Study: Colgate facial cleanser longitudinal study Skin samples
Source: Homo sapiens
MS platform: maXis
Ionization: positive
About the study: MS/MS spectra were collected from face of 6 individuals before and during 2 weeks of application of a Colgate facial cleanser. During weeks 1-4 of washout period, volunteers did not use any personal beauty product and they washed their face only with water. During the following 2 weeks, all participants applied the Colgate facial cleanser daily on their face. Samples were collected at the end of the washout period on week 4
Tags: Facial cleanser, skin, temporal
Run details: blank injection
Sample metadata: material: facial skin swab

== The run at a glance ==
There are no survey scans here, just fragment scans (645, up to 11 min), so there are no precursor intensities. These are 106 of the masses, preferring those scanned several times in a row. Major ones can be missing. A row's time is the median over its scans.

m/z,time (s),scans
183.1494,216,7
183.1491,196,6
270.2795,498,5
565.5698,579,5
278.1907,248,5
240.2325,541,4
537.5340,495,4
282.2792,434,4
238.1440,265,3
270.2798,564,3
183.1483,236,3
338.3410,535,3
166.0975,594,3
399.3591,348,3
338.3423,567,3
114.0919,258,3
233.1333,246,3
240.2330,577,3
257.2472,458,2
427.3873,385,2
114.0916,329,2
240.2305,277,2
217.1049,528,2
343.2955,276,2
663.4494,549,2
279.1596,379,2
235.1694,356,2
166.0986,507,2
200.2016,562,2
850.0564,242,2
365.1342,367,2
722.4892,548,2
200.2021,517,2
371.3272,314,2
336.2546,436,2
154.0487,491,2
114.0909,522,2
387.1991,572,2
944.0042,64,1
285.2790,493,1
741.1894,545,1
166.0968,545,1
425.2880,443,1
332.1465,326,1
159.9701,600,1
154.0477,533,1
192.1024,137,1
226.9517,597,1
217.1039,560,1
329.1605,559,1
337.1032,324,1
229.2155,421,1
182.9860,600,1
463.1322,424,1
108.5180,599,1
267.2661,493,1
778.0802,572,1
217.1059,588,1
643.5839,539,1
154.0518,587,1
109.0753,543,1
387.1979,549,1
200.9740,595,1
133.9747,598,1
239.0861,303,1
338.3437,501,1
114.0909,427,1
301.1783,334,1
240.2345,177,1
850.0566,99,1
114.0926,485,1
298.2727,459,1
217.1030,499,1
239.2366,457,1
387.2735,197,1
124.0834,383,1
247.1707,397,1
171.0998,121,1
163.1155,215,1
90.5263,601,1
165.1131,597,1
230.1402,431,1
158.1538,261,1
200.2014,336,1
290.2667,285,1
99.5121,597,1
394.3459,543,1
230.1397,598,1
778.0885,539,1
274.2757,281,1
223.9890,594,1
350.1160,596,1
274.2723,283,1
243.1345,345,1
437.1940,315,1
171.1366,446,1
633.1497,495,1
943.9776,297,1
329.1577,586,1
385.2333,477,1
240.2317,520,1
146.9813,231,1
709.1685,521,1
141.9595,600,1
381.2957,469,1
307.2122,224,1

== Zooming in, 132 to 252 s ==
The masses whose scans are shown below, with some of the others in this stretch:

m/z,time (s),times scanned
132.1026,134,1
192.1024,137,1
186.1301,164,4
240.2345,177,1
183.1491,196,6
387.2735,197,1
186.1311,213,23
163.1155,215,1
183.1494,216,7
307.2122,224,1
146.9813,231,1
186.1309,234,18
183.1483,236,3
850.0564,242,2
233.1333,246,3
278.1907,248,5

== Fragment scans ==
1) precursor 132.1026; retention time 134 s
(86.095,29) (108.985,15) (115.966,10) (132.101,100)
Likely formula C6H13NO2 ([M+H]+, ion C6H14NO2+). Confidence 0.94.
Peak formulas, by exact mass:
- 86.095 C5H12N+ (loss of CH2O2)
- 132.101 C6H14NO2+ precursor
Structure candidates for C6H13NO2 [M+H]+, most likely first:
- Isoleucine, CCC(C)C(N)C(=O)O: 0.10
- Leucine, CC(C)CC(N)C(=O)O: 0.06
- Norleucine, CCCCC(N)C(=O)O: 0.03
- none of these: 0.81

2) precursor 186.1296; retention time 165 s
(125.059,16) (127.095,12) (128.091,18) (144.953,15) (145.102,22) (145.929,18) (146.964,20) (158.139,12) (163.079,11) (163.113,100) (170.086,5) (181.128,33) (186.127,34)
Fragments with one fitting formula: 145.102 C11H13+.

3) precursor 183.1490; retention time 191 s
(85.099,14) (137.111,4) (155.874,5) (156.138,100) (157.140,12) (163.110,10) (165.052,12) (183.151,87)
Formula candidates: C10H19N2O+, score 0.13. Neutral losses: HCN to 156.138.

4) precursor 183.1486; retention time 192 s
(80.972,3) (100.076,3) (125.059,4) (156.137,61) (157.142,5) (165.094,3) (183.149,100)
Likely formula C10H18N2O ([M+H]+, ion C10H19N2O+). This scan alone may not settle the call. Confidence 0.92.
Peak formulas, by exact mass:
- 100.076 C5H10NO+ (loss of C5H9N)
- 156.137 C9H18NO+ (loss of HCN)
- 183.149 C10H19N2O+ precursor

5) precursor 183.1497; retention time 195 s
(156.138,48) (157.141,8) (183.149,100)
Likely formula C10H18N2O ([M+H]+, ion C10H19N2O+). Confidence 0.99.
Peak formulas, by exact mass:
- 156.138 C9H18NO+ (loss of HCN)
- 183.149 C10H19N2O+ precursor

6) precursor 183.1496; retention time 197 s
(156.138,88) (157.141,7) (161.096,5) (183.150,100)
Likely formula C10H18N2O ([M+H]+, ion C10H19N2O+). Confidence 0.95.
Peak formulas, by exact mass:
- 156.138 C9H18NO+ (loss of HCN)
- 183.150 C10H19N2O+ precursor

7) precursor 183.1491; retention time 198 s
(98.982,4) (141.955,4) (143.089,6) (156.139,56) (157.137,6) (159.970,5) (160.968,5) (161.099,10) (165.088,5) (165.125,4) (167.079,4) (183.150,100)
Likely formula C10H18N2O ([M+H]+, ion C10H19N2O+). Confidence 0.78.
Peak formulas, by exact mass:
- 156.139 C9H18NO+ (loss of HCN)
- 183.150 C10H19N2O+ precursor

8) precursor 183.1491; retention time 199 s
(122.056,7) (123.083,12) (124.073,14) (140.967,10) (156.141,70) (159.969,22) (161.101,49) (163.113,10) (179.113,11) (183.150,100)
Tentative composition C10H19N2O+. Much of the strong signal is not assigned to this ion.

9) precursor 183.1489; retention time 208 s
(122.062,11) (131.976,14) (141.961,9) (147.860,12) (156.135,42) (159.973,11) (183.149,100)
The ion is C10H19N2O+. This scan alone may not settle the call.

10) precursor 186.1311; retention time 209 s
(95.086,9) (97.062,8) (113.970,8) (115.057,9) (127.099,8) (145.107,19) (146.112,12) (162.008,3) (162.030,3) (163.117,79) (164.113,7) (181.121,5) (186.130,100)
Fragments with one fitting formula: 95.086 C7H11+.

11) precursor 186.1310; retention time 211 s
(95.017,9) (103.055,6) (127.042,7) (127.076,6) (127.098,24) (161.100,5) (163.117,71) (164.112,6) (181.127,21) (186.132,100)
Not annotated.

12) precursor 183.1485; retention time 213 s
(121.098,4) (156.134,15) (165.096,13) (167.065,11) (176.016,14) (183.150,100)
The ion is C10H19N2O+. This scan alone may not settle the call.

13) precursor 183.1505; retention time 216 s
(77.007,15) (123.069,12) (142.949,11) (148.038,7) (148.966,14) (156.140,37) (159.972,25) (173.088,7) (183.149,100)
The ion is C10H19N2O+. This scan alone may not settle the call.

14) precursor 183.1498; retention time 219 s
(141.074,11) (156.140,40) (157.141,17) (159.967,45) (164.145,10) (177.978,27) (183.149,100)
The ion is C10H19N2O+. This scan alone may not settle the call.

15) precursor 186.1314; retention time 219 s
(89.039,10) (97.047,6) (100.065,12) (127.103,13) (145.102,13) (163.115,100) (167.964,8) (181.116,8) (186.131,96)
No annotation.

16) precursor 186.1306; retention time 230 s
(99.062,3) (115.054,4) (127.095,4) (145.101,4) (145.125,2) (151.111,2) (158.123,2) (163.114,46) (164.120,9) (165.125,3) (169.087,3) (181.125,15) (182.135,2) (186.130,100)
No confident match or formula.

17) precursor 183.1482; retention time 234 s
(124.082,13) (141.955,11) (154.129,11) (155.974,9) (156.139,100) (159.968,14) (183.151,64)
Formula candidates: C10H19N2O+, score 0.21.

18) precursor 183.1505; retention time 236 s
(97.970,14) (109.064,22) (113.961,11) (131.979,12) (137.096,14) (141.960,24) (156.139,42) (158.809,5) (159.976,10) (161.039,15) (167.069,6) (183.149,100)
The ion is C10H19N2O+. This scan alone may not settle the call.

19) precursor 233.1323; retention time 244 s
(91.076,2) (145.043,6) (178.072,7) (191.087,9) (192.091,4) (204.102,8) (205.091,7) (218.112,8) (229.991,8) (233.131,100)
Tentative composition C18H17+. This scan alone may not settle the call.

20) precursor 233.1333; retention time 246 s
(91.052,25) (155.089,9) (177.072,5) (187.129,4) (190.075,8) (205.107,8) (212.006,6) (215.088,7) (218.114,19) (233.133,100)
The ion is C18H17+. This scan alone may not settle the call.

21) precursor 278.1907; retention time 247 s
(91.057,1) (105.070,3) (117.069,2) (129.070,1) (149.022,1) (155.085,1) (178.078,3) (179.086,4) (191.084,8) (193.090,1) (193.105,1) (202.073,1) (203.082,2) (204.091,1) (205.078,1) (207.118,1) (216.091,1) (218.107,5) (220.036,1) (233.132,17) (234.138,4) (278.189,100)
Tentative composition C20H24N+. This scan alone may not settle the call. Confidence 0.90.
Peak formulas, by exact mass:
- 105.070 C8H9+ (loss of C12H15N)
- 117.069 C9H9+ (loss of C11H15N)
- 129.070 C10H9+ (loss of C10H15N)
- 155.085 C12H11+ (loss of C8H13N)
- 179.086 C14H11+ (loss of C6H13N)
- 191.084 C15H11+ (loss of C5H13N)
- 207.118 C16H15+ (loss of C4H9N)
- 233.132 C18H17+ (loss of C2H7N)
- 278.189 C20H24N+ precursor

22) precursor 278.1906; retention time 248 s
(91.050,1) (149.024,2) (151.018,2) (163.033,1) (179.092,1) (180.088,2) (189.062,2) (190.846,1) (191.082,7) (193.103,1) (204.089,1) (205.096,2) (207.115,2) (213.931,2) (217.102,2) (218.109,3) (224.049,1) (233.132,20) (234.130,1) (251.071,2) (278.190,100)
The ion is C20H24N+. This scan alone may not settle the call. Confidence 0.96.
Peak formulas, by exact mass:
- 233.132 C18H17+ (loss of C2H7N)
- 278.190 C20H24N+ precursor

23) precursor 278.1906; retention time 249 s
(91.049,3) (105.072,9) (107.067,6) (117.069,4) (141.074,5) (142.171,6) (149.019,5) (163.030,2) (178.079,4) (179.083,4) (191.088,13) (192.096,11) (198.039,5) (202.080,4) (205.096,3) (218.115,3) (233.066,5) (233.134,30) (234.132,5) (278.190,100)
The ion is C20H24N+.

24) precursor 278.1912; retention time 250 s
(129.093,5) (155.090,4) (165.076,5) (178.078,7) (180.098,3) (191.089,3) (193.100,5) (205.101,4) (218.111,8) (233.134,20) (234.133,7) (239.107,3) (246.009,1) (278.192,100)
The ion is C20H24N+. This scan alone may not settle the call.

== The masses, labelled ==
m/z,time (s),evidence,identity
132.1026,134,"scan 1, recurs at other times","probably C6H13NO2 [M+H]+ (perhaps background, or a peak's tail)"
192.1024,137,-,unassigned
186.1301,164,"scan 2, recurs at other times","unassigned (perhaps background, or a peak's tail)"
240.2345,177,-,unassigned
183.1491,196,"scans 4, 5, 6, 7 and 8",probably C10H18N2O [M+H]+
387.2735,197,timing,probably [2M+Na]+ of the molecule that gives 183.1491 (C10H18N2O)
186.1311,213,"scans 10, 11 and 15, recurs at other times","unassigned (perhaps background, or a peak's tail)"
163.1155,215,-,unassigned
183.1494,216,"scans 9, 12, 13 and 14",probably C10H19N2O+
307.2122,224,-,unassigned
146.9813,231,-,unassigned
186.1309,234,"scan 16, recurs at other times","unassigned (perhaps background, or a peak's tail)"
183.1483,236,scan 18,probably C10H19N2O+
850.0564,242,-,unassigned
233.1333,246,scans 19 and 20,tentatively C18H17+
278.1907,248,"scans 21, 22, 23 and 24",tentatively C20H24N+

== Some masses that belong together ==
- At 196 s, 2 masses probably come from one molecule, C10H18N2O: 183.1491 [M+H]+ and 387.2735 [2M+Na]+.